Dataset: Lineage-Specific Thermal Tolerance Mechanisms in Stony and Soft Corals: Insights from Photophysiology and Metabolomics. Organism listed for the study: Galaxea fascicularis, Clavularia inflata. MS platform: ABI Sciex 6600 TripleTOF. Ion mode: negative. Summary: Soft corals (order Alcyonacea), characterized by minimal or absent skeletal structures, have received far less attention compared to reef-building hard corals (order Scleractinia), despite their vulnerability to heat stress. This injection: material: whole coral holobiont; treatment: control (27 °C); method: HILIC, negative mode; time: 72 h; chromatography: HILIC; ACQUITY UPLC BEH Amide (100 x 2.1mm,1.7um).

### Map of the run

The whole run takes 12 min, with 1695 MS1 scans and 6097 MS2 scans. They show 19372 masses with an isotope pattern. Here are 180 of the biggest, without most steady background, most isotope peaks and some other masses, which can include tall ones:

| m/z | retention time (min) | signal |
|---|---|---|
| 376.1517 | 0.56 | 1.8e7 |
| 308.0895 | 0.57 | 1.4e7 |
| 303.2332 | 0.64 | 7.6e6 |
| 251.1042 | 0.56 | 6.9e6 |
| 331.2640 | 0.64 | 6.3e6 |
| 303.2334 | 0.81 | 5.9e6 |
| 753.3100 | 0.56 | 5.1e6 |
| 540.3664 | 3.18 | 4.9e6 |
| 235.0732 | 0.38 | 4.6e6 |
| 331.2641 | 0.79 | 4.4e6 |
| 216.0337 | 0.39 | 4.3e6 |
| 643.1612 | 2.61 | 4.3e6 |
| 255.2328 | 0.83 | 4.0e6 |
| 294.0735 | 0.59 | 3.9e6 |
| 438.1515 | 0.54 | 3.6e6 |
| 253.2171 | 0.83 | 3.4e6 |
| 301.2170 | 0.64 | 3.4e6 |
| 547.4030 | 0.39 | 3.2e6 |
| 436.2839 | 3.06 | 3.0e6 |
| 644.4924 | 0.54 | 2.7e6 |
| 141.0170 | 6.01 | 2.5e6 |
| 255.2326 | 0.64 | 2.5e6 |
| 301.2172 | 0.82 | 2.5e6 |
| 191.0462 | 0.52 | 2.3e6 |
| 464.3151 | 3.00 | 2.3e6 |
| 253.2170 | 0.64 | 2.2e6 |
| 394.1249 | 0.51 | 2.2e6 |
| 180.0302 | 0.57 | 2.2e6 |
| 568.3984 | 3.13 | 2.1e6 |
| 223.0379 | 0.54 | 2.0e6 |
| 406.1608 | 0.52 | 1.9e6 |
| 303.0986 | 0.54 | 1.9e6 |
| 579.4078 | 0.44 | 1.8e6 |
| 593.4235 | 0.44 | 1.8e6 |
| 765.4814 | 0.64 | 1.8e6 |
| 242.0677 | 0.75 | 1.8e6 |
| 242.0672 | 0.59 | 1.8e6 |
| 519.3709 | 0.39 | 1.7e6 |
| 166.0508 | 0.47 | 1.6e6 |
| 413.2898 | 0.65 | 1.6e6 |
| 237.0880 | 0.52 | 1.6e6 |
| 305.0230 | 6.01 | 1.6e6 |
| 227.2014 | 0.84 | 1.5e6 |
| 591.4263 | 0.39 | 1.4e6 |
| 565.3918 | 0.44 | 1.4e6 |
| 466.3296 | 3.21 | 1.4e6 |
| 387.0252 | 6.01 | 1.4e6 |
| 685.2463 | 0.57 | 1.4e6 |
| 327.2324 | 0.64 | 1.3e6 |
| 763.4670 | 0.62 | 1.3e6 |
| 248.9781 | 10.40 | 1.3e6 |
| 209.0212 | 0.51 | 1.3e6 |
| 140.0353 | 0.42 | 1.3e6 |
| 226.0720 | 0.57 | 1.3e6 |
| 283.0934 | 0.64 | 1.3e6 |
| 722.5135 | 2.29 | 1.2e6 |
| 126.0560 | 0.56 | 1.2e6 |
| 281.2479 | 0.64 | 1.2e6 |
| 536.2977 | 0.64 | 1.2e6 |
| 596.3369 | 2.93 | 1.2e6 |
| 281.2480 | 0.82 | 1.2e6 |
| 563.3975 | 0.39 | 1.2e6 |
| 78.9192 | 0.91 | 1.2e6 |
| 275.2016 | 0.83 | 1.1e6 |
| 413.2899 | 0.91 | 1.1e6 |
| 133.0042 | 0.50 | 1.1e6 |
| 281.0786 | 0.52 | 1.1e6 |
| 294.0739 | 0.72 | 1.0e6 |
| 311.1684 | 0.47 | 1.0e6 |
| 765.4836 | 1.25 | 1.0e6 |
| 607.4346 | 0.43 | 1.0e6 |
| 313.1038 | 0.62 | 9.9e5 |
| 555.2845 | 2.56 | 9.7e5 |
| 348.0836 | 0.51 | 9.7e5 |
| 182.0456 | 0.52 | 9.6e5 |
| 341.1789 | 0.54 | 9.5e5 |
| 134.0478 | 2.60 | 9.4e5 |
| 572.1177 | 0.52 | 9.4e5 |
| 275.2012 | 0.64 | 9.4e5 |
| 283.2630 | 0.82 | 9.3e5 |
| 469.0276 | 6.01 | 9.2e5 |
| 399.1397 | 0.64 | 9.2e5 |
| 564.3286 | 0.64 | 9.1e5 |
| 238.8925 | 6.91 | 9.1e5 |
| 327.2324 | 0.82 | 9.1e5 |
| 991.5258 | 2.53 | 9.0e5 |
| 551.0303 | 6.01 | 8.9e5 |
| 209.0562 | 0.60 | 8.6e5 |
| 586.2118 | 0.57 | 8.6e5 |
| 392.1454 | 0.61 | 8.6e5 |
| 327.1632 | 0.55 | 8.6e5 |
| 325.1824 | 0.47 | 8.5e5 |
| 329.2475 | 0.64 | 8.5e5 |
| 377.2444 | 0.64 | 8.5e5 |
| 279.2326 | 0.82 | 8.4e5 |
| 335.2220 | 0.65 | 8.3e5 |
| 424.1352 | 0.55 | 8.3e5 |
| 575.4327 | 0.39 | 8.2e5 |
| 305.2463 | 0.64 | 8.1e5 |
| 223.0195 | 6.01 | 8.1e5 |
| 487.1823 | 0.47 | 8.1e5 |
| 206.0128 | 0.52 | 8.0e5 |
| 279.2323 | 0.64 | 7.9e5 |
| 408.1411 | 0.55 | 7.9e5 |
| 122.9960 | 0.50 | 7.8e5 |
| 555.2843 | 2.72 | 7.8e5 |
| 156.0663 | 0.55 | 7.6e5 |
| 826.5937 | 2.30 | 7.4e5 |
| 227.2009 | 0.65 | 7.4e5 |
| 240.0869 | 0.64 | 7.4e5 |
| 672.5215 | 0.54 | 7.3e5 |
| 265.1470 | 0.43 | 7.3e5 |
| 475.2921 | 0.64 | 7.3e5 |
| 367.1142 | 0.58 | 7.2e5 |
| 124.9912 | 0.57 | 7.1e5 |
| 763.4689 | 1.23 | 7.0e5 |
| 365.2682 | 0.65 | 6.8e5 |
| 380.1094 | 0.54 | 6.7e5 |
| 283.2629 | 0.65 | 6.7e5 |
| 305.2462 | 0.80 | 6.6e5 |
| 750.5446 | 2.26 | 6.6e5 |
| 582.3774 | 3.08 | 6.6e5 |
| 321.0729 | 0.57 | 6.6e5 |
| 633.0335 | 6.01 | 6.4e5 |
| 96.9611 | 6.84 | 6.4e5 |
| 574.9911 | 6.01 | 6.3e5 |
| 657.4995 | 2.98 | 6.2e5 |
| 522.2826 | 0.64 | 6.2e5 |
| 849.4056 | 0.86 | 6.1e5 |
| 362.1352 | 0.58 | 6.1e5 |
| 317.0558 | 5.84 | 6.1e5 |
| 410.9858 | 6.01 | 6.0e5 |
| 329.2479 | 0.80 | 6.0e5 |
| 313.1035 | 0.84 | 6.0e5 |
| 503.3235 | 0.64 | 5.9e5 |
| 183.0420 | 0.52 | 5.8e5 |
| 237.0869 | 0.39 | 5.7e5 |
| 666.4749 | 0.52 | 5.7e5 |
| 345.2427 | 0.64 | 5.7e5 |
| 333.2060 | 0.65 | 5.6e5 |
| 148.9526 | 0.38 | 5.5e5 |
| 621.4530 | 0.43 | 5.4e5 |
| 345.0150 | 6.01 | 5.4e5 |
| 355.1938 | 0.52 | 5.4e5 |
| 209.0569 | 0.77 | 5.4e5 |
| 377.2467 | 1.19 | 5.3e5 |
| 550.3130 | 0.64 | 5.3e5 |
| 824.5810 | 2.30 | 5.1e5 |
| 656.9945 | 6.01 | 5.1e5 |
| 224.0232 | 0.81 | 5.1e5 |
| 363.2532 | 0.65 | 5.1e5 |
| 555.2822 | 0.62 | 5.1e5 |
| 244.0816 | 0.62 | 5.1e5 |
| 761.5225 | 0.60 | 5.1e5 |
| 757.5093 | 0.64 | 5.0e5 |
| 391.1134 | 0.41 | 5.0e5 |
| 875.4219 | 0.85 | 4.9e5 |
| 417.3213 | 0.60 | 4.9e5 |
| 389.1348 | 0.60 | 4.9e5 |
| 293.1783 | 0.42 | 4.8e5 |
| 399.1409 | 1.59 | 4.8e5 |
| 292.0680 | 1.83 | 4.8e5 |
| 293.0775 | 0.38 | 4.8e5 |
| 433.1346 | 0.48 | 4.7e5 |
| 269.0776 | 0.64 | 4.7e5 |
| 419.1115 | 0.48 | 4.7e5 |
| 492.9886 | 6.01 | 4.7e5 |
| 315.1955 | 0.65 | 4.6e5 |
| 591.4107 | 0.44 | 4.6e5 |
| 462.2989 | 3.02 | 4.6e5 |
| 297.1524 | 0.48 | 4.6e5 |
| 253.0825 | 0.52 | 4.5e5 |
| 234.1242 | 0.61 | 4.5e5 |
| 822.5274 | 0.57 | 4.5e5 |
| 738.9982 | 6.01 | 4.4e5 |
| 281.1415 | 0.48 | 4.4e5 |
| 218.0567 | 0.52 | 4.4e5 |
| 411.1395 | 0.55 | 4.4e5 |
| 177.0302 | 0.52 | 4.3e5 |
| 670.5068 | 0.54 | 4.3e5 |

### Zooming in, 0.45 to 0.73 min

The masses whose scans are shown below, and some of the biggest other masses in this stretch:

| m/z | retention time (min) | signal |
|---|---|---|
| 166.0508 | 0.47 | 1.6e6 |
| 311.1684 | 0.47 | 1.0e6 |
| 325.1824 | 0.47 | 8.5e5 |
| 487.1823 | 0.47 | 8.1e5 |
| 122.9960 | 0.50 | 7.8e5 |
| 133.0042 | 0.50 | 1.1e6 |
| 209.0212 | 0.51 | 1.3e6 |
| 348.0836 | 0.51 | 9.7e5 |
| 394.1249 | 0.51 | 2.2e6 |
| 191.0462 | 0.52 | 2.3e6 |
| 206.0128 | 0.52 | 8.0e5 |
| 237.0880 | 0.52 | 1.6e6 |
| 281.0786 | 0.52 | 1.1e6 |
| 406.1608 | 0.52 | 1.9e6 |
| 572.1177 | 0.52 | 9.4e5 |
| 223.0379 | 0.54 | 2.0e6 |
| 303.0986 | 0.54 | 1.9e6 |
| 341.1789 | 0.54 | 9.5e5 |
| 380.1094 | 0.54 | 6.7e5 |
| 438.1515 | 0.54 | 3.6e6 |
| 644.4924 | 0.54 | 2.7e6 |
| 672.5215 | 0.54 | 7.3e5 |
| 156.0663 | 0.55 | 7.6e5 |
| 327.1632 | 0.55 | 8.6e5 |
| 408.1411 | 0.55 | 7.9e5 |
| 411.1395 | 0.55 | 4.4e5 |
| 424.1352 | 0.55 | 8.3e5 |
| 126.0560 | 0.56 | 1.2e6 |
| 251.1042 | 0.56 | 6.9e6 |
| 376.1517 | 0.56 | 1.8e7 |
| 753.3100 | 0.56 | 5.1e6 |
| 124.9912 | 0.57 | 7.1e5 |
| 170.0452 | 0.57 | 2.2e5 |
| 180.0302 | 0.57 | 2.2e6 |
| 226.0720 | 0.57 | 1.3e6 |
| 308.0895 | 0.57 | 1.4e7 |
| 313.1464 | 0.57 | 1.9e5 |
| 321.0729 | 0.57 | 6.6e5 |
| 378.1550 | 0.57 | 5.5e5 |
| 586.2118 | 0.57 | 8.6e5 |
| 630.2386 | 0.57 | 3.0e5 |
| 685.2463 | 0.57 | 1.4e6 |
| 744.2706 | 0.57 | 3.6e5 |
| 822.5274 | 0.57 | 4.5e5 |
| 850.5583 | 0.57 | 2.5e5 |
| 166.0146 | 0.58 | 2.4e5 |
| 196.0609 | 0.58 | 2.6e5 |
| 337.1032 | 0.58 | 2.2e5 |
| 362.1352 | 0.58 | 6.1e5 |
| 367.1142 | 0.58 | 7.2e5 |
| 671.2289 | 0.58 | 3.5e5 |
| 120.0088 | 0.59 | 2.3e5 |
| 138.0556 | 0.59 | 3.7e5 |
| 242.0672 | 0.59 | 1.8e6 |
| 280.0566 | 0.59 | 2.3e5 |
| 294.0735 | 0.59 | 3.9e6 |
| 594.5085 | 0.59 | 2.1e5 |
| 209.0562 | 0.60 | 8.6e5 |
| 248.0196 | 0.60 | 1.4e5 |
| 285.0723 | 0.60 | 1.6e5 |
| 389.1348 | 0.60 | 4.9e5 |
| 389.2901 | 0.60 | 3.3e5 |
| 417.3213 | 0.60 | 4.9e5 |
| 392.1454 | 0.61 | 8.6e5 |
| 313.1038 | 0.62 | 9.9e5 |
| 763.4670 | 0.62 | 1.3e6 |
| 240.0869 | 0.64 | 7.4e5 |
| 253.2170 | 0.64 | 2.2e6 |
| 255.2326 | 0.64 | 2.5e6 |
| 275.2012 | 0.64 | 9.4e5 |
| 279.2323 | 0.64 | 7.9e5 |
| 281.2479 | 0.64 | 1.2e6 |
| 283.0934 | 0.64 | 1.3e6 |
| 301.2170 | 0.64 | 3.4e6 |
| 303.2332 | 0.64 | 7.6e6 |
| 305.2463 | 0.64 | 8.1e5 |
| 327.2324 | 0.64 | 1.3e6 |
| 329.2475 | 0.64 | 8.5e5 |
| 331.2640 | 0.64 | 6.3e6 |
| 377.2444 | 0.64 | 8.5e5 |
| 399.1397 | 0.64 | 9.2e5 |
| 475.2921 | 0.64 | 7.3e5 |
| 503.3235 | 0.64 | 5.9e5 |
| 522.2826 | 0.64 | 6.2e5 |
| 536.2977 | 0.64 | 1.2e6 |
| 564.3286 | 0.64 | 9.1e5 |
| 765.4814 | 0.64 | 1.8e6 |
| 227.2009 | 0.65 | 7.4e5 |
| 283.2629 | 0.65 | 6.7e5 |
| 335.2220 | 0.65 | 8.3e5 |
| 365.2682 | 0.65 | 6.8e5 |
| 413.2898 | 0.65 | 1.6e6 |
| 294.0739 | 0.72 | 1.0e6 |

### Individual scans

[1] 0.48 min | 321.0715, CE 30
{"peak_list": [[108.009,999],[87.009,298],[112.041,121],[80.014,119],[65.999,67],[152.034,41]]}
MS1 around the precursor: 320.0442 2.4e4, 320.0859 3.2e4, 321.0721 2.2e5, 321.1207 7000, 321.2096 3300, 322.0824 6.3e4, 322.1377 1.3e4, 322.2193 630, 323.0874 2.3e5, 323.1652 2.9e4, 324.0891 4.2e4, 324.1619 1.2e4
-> Formula candidates: C14H13N2O7- 0.48. Small ions: 87.009 C3H3O3-.

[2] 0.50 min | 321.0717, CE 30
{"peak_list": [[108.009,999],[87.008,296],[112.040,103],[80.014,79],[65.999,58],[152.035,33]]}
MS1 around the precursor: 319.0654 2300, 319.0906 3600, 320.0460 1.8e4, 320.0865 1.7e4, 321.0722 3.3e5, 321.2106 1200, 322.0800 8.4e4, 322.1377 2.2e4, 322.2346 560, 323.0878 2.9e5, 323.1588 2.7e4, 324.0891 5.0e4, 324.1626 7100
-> Formula candidates: C14H13N2O7- 0.44. Small ions: 87.008 C3H3O3-.

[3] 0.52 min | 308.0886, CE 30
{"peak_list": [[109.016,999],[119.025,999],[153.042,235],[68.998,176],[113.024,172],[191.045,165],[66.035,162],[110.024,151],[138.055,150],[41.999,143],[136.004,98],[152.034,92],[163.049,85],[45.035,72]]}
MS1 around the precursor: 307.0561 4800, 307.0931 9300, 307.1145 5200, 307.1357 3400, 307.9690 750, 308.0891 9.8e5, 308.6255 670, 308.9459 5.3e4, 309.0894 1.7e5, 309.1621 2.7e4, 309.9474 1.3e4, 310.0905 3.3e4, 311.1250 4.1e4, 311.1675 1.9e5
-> C13H14N3O6-; most likely C13H15N3O6 as [M-H]-. No structure assigned.
Peaks: 41.999 CNO- | 45.035 C2H5O- | 66.035 C4H4N- | 68.998 C3HO2- | 110.024 C5H4NO2- | 113.024 C5H5O3- | 138.055 C7H8NO2- | 152.034 C7H6NO3- | 191.045 C9H7N2O3-

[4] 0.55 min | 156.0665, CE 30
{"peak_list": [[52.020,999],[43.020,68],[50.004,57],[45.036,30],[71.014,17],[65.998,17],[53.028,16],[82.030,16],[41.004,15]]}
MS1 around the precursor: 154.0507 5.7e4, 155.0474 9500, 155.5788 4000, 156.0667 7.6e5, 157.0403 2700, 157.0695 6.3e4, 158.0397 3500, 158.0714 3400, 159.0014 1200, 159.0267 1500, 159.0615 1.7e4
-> Composition C7H10NO3-; not identified further.
Peaks: 43.020 C2H3O- | 50.004 C3N- | 52.020 C3H2N-

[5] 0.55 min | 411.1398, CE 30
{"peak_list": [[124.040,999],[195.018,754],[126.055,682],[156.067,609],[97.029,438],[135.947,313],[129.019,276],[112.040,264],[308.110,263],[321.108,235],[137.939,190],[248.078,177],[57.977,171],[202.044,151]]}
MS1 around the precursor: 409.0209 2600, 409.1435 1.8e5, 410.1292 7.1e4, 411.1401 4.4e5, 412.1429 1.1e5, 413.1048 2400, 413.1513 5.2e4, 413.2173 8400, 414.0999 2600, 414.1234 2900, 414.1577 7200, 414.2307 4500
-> Formula candidates: C18H23N2O9- 0.30.

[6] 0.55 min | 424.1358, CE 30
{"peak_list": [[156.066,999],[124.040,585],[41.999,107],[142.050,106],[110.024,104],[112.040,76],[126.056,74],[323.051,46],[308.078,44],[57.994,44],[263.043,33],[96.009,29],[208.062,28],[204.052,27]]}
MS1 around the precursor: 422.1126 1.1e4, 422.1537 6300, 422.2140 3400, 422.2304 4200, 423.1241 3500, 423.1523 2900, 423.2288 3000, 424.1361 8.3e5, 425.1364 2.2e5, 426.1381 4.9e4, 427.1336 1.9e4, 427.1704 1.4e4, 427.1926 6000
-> Formula candidates: C18H22N3O9- 0.44.

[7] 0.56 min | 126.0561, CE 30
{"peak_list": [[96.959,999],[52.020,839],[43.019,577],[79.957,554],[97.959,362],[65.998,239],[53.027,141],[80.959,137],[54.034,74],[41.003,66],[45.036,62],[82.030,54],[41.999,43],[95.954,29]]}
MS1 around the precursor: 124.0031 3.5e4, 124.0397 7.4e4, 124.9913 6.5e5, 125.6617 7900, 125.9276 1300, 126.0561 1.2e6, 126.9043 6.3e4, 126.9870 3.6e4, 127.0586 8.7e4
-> Composition C6H8NO2-; not identified further. Some main peaks are unassigned, so the spectrum may be mixed.

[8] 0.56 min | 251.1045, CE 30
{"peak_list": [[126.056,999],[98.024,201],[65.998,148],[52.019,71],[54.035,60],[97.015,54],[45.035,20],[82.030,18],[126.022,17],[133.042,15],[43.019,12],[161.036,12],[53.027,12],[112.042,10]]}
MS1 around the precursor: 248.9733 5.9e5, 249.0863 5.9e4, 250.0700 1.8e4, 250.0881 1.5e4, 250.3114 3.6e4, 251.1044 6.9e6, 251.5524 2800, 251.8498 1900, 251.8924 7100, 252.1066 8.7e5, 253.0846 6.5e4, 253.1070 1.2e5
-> Ion formula probably C12H15N2O4-.
Peaks: 52.019 C3H2N- | 54.035 C3H4N- | 65.998 C3NO- | 98.024 C4H4NO2- | 126.056 C6H8NO2-

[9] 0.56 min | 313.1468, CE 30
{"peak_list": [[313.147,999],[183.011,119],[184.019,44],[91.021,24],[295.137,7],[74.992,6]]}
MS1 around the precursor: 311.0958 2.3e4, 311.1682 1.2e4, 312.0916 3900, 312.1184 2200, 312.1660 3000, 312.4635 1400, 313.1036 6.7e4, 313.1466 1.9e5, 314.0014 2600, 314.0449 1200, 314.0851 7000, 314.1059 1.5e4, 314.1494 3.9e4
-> C16H25O4S-; most likely C16H26O4S as [M-H]-. No structure assigned. Class: Benzene and substituted derivatives.
Peaks: 74.992 C2H3OS- | 183.011 C8H7O3S- | 295.137 C16H23O3S- (H2O lost) | 313.147 C16H25O4S- precursor

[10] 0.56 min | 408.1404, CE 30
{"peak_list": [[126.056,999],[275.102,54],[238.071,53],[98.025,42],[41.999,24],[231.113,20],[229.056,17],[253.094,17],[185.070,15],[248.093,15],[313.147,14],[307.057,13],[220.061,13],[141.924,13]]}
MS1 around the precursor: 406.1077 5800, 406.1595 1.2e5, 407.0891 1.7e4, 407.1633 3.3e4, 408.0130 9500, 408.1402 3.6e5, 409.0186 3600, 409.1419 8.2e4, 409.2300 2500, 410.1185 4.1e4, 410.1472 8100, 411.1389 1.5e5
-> Ion formula probably C18H22N3O8-.
Peaks: 98.025 C4H4NO2- | 126.056 C6H8NO2- | 238.071 C11H12NO5- | 275.102 C14H15N2O4-

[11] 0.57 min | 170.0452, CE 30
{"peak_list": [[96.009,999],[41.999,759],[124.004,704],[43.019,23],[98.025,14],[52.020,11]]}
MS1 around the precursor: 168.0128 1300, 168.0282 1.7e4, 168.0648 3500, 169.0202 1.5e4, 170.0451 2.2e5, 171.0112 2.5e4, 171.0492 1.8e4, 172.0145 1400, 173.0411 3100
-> Composition C7H8NO4-; not identified further.
Peaks: 41.999 CNO- | 96.009 C4H2NO2- (C3H6O2 lost)

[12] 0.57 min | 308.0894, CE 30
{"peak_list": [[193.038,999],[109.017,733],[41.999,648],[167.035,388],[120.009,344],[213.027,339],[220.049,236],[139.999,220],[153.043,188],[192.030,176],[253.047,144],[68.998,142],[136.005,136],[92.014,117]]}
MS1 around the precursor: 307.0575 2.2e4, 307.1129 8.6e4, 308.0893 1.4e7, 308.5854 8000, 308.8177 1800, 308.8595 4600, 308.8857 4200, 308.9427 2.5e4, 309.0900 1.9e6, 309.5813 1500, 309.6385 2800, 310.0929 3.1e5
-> C13H14N3O6-; most likely C13H15N3O6 as [M-H]-. No structure assigned. This scan alone may not settle the call.
Peaks: 41.999 CNO- | 68.998 C3HO2- | 167.035 C8H7O4- | 192.030 C9H6NO4- | 253.047 C10H9N2O6- (C3H5N lost)

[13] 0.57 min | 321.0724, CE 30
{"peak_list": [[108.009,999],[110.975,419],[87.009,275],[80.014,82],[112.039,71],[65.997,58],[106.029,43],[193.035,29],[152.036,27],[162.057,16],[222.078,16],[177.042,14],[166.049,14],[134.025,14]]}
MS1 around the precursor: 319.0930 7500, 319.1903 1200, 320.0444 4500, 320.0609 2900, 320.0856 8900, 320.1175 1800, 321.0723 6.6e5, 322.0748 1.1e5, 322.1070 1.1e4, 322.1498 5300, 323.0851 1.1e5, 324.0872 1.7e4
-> Formula candidates: C11H17N2O7S- 0.08. Small ions: 87.009 C3H3O3-.

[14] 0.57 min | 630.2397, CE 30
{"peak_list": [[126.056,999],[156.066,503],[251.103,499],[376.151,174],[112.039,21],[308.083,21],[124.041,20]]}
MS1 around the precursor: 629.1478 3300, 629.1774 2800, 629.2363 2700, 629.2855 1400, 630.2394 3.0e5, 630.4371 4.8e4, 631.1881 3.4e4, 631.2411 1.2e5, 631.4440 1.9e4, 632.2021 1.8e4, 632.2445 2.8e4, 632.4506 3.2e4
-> Formula candidates: C28H40NO15- 0.49.

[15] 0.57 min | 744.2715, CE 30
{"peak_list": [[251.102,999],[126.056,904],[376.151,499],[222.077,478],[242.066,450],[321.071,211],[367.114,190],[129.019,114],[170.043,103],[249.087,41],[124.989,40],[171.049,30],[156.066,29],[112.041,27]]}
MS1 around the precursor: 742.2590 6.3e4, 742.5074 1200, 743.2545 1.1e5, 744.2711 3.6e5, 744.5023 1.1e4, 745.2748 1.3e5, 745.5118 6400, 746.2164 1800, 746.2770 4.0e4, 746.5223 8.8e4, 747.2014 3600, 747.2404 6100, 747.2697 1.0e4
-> Formula candidates: C33H46NO18- 0.58. The first would be C33H47NO18 as [M-H]-. Under C33H46NO18-: fragment formulas: 242.066 C10H12NO6-, 222.077 C11H12NO4-, 129.019 C5H5O4-, 126.056 C6H8NO2-.

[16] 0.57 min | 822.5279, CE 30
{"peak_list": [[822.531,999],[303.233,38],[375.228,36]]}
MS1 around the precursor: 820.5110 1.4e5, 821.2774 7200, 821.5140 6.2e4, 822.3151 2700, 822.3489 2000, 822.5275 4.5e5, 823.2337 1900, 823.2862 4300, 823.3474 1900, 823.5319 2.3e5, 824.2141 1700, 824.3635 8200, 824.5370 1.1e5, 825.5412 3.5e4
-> Composition C45H77NO10P-; not identified further. Class: Glycerophospholipids.
Peaks: 303.233 C20H31O2- | 822.531 C45H77NO10P- precursor

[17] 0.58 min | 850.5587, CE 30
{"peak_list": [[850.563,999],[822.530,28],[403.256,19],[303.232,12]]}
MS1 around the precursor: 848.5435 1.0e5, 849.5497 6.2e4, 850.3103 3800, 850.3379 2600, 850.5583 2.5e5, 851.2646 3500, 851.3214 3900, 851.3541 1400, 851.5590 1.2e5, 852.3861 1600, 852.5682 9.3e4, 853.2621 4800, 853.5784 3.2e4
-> Ion formula probably C47H81NO10P-.
Peaks: 303.232 C20H31O2- | 822.530 C45H77NO10P- (C2H4 lost) | 850.563 C47H81NO10P- precursor

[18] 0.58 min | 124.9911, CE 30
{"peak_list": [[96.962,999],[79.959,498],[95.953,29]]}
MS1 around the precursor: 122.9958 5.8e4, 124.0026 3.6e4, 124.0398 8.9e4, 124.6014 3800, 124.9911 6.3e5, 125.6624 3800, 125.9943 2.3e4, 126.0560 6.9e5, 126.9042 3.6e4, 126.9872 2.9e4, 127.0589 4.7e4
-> [M-H]- of C2H6O4S, probably Ethyl sulfate, CCOS(=O)(=O)O. Class: Organic sulfuric acids and derivatives.
Peaks: 96.962 HO4S- hydrogen sulfate
Structure candidates for C2H6O4S [M-H]-, most likely first: 0.80 Ethyl sulfate, CCOS(=O)(=O)O | 0.20 other

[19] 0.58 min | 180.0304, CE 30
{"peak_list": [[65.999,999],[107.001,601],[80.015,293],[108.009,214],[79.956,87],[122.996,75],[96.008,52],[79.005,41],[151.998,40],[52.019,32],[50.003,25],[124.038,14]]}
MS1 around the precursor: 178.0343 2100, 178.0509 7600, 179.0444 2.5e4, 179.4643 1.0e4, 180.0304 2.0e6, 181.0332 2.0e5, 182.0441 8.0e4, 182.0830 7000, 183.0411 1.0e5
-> Composition C8H6NO4-; not identified further.
Peaks: 65.999 C3NO- | 80.015 C4H2NO- | 96.008 C4H2NO2- (C4H4O2 lost)

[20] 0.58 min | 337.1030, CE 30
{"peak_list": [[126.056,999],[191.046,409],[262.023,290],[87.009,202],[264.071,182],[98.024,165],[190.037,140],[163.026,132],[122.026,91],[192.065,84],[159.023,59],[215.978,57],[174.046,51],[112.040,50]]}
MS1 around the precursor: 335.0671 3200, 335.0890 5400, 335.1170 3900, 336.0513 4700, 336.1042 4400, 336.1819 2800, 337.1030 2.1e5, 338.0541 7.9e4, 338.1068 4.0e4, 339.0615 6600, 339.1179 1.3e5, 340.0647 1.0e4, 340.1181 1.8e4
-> Ion formula probably C15H17N2O7-.
Peaks: 87.009 C3H3O3- | 98.024 C4H4NO2- | 112.040 C5H6NO2- | 122.026 C6H4NO2- | 126.056 C6H8NO2- | 163.026 C5H7O6- | 190.037 C6H8NO6- | 191.046 C9H7N2O3- | 192.065 C10H10NO3-

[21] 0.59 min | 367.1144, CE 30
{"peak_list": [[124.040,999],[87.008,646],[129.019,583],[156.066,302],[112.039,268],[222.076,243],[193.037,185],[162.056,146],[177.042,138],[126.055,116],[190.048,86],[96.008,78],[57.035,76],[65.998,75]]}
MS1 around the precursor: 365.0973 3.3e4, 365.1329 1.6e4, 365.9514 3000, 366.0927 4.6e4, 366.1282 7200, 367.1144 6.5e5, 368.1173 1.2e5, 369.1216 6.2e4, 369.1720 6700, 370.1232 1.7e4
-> Reads as metal adduct ion.

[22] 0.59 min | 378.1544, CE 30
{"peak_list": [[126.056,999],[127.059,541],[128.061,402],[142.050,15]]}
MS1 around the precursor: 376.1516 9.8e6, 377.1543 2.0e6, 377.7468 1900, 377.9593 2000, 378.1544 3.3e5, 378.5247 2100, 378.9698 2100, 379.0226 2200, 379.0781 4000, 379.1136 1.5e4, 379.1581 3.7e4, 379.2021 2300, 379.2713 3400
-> Ion formula probably C19H24NO7-.
Peaks: 126.056 C6H8NO2-

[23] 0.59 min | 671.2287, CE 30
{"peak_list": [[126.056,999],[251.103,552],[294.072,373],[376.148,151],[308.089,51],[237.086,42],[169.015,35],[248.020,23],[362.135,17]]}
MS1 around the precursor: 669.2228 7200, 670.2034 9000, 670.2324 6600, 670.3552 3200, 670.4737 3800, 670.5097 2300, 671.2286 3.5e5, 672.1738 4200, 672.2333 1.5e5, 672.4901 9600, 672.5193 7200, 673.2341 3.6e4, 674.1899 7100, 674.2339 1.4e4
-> Formula candidates: C29H39N2O16- 0.22; C40H36N2O6P- 0.09.

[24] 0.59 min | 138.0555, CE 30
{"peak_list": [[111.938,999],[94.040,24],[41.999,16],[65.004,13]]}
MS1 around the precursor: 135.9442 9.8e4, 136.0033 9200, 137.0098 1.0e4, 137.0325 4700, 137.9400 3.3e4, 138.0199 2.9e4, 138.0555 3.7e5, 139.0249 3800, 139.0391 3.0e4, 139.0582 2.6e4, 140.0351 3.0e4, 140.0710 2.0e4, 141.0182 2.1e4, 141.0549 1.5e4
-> Elutes with scan 3, whose fragments include this mass, so it may be a piece broken off in the ion source. Going by this scan only: Ion formula probably C7H8NO2-. Some main peaks are unassigned, so the spectrum may be mixed.

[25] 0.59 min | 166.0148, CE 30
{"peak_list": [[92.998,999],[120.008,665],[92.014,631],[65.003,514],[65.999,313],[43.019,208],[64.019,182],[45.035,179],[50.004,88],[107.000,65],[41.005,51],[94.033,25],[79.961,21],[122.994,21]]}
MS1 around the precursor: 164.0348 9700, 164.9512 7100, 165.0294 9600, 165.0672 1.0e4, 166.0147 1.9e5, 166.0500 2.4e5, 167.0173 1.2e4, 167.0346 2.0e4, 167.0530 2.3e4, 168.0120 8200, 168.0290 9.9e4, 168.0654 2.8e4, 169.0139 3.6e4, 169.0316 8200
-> Appears at about the same time as scan 19, and the two masses fit one molecule, C6H3NO2, as [M+CH3COO]- there and [M+HCOO]- here. That would make the ion C7H4NO4-.
Peaks: 41.005 C2HO- | 50.004 C3N- | 64.019 C4H2N- | 65.003 C4HO- | 65.999 C3NO-

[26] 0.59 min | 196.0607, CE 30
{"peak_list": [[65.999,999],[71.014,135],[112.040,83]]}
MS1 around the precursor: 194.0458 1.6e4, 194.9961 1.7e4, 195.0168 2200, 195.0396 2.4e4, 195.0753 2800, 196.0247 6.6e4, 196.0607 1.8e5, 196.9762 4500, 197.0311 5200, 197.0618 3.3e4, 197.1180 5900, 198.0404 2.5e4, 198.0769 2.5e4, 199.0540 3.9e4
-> Ion formula probably C9H10NO4-. Another ion of the same compound would help confirm this.
Peaks: 65.999 C3NO- | 71.014 C3H3O2- | 112.040 C5H6NO2- (C4H4O2 lost)

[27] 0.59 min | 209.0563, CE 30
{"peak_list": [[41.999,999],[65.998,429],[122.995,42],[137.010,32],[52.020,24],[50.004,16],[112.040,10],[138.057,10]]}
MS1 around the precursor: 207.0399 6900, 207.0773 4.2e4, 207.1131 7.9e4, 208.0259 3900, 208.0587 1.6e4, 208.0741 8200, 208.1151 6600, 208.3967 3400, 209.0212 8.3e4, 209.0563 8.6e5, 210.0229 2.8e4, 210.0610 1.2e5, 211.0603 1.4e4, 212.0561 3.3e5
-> Ion formula probably C9H9N2O4-. This scan alone may not settle the call.
Peaks: 41.999 CNO- | 65.998 C3NO-

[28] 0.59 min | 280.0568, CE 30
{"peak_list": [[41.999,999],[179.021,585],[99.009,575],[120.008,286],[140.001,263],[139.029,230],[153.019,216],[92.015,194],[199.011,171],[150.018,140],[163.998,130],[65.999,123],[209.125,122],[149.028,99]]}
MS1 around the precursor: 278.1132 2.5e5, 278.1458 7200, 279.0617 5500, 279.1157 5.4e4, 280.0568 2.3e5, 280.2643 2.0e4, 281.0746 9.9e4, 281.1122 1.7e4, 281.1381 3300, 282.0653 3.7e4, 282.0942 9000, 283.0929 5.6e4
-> Formula candidates: C11H10N3O6- 0.58. The first would be C11H11N3O6 as [M-H]-. Under C11H10N3O6-: assigned ions: 153.019 C7H5O4-, 150.018 C7H4NO3-, 99.009 C4H3O3-, 65.999 C3NO-, 41.999 CNO-.

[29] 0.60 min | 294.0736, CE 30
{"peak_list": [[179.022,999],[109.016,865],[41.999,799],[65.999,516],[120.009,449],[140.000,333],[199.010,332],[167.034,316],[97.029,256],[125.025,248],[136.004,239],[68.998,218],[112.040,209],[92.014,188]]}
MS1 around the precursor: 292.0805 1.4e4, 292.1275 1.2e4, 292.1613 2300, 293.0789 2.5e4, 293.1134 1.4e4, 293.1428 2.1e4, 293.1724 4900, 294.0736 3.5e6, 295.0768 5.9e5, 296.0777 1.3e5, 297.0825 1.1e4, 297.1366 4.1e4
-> Ion formula probably C12H12N3O6-.
Peaks: 41.999 CNO- | 65.999 C3NO- | 68.998 C3HO2- | 97.029 C5H5O2- | 112.040 C5H6NO2- | 125.025 C6H5O3- | 167.034 C8H7O4-

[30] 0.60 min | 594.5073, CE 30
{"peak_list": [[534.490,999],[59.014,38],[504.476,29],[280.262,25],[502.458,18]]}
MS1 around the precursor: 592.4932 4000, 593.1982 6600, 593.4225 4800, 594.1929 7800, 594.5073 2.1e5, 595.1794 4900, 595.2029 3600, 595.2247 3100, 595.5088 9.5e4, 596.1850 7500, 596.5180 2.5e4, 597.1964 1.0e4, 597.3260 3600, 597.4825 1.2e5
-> C36H68NO5-; most likely C34H65NO3 as [M+CH3COO]-. No structure assigned.
Peaks: 534.490 C34H64NO3- (C2H4O2 lost)

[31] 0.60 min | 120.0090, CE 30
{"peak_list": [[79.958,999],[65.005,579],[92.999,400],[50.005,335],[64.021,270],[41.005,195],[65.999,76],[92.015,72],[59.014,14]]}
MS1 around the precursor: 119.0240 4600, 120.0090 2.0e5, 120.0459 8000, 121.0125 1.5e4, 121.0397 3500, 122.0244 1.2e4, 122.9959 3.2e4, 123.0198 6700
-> Elutes with scan 12, whose fragments include this mass, so it may be a piece formed before the scan. Going by this scan only: Ion formula probably C6H2NO2-.
Peaks: 50.005 C3N- (C3H2O2 lost) | 64.021 C4H2N- (C2O2 lost) | 65.005 C4HO- (C2HNO lost) | 65.999 C3NO- (C3H2O lost)
Structure candidates for C6H3NO2 [M-H]-, most likely first: 0.22 4-oxopyran-2-carbonitrile, N#Cc1cc(=O)cco1 | 0.04 5-formylfuran-2-carbonitrile, N#Cc1ccc(C=O)o1 | 0.04 furan-2-carbonyl cyanide, N#CC(=O)c1ccco1 | 0.70 other

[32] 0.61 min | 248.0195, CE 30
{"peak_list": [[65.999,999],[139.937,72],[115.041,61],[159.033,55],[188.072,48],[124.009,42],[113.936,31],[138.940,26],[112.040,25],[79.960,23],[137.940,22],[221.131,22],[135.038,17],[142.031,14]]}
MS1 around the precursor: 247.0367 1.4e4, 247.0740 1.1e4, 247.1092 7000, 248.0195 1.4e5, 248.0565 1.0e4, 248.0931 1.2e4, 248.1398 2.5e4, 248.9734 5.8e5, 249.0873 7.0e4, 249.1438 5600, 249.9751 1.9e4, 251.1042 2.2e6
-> C11H6NO6-; most likely C11H7NO6 as [M-H]-. No structure assigned.
Peaks: 65.999 C3NO-

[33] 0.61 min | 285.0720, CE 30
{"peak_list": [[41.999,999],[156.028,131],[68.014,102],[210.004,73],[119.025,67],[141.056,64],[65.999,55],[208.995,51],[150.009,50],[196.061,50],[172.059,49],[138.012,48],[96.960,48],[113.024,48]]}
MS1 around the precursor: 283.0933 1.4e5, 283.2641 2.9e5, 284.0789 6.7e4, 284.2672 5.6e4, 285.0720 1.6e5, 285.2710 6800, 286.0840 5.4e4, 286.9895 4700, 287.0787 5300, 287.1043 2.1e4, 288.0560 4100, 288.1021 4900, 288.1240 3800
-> Formula candidates: C11H13N2O7- 0.58. Under C11H13N2O7-: peaks explained: 196.061 C9H10NO4-, 141.056 C7H9O3-, 113.024 C5H5O3-, 68.014 C3H2NO-, 65.999 C3NO-, 41.999 CNO-.

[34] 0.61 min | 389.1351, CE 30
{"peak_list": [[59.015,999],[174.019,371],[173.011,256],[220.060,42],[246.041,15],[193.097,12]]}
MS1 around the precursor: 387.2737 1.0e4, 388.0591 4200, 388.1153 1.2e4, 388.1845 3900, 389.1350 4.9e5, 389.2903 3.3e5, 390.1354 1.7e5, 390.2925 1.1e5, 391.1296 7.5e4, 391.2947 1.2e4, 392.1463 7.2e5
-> Formula candidates: C19H21N2O7- 0.50. Small ions: 59.015 C2H3O2-.

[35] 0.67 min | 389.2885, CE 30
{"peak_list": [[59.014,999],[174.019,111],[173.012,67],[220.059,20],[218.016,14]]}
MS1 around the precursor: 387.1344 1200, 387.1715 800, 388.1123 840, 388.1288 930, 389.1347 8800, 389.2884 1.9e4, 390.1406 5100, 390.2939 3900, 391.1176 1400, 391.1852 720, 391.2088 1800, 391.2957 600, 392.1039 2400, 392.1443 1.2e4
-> Ion formula probably C21H41O6-. This scan alone may not settle the call.
Peaks: 59.014 C2H3O2-

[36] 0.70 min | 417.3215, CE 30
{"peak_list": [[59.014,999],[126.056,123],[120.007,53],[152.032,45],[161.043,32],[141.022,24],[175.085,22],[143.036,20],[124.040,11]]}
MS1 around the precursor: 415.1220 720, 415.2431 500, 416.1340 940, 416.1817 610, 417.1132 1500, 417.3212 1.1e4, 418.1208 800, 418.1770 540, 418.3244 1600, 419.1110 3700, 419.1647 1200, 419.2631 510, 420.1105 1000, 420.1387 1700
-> Ion formula probably C23H45O6-. This scan alone may not settle the call.
Peaks: 59.014 C2H3O2-

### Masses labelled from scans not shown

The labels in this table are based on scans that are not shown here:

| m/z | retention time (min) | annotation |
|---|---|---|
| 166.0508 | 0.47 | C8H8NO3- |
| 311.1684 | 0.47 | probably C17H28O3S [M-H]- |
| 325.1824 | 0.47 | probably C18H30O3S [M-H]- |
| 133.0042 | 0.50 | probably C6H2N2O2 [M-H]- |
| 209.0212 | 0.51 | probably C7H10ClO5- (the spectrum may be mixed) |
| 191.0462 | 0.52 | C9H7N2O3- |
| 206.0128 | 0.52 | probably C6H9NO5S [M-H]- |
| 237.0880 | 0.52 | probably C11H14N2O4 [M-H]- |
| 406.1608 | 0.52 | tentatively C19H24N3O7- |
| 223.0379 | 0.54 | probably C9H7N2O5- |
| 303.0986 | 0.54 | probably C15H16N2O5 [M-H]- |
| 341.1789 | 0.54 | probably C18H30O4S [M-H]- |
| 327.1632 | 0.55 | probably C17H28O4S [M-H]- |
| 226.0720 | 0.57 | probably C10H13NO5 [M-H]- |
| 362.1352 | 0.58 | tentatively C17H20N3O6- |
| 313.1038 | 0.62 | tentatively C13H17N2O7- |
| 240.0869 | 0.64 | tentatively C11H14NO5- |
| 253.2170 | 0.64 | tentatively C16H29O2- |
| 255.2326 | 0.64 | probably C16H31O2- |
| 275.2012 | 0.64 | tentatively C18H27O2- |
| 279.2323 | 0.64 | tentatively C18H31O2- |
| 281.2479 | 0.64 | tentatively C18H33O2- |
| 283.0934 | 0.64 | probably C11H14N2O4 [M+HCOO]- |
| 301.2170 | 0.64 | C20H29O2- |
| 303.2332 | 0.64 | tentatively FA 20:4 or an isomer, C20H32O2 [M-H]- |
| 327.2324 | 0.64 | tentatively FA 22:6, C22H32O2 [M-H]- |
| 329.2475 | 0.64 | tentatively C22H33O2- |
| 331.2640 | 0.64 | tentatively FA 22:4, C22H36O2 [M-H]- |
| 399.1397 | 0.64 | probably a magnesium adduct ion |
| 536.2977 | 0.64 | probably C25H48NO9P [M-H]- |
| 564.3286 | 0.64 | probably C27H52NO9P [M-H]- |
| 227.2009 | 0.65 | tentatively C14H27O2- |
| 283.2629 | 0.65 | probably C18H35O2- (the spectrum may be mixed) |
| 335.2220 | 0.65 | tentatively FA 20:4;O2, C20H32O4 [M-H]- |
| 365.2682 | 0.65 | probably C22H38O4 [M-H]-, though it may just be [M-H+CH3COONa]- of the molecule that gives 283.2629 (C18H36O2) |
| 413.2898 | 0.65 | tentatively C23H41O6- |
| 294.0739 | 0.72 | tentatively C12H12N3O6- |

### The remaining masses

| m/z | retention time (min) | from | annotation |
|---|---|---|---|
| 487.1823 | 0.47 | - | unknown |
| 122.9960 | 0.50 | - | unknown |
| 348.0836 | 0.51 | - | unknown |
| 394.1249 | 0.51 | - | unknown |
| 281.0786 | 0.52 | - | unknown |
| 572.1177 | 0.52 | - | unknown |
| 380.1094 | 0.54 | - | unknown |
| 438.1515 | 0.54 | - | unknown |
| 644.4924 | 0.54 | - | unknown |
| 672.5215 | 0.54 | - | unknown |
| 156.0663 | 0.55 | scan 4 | C7H10NO3- |
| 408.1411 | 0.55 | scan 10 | tentatively C18H22N3O8- |
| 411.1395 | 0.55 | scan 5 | unknown |
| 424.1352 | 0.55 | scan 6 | unknown |
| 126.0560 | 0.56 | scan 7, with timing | C6H8NO2-, probably an in-source fragment of the molecule that gives 251.1042 (tentatively C12H15N2O4-) |
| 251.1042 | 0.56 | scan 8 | tentatively C12H15N2O4- |
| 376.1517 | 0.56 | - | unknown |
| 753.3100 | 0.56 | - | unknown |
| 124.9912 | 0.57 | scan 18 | likely Ethyl sulfate, C2H6O4S [M-H]- |
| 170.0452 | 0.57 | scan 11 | C7H8NO4- |
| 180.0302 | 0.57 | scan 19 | C8H6NO4-, which with 166.0146 fits [M+CH3COO]- of C6H3NO2 |
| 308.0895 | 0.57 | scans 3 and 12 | probably C13H15N3O6 [M-H]- |
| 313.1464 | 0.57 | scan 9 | probably C16H26O4S [M-H]- |
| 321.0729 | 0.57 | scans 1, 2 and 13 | unknown |
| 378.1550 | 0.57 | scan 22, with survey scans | probably an isotope peak of 376.1517, and not the ion that its scan alone suggests |
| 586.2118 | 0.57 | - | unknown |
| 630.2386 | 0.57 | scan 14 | unknown |
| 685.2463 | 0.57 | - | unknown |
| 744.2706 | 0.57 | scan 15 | unknown |
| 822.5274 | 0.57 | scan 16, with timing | C45H77NO10P-, probably an in-source fragment of the molecule that gives 850.5583 (tentatively C47H81NO10P-) |
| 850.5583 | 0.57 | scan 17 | tentatively C47H81NO10P- |
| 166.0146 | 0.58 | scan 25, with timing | probably [M+HCOO]- of the molecule that gives 180.0302 (C6H3NO2) |
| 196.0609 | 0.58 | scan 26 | tentatively C9H10NO4- |
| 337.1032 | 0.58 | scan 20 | tentatively C15H17N2O7- |
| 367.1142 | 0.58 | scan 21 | probably a metal adduct ion |
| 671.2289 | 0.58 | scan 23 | unknown |
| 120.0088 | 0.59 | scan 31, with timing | C6H2NO2-, probably an in-source fragment of the molecule that gives 294.0735 (tentatively C12H12N3O6-) |
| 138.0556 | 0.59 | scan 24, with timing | C7H8NO2-, probably an in-source fragment of the molecule that gives 308.0895 (C13H15N3O6) |
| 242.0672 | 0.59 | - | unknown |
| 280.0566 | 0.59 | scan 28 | unknown |
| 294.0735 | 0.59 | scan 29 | tentatively C12H12N3O6- |
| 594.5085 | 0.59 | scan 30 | probably C34H65NO3 [M+CH3COO]- |
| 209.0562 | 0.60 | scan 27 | tentatively C9H9N2O4- |
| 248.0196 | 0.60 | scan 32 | probably C11H7NO6 [M-H]- |
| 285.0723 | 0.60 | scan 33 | unknown |
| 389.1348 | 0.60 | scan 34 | unknown |
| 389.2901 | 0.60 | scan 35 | tentatively C21H41O6- |
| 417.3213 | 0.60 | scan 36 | tentatively C23H45O6- |
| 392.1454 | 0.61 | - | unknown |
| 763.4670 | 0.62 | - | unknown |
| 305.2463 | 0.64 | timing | probably [M+Na-2H]- of the molecule that gives 283.2629 (C18H36O2) |
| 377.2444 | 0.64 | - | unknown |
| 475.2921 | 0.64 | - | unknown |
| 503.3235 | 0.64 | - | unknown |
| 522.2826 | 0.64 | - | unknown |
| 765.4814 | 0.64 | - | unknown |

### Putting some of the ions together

- At 0.57 min, 2 masses probably come from one molecule, C13H15N3O6: 308.0895 [M-H]- and 138.0556 fragment.
- At 0.57 min, 2 masses probably come from one molecule, C6H3NO2: 180.0302 [M+CH3COO]- and 166.0146 [M+HCOO]-.
- At 0.65 min, 2 masses probably come from one molecule, C18H36O2: 283.2629 [M-H]- and 305.2463 [M+Na-2H]-.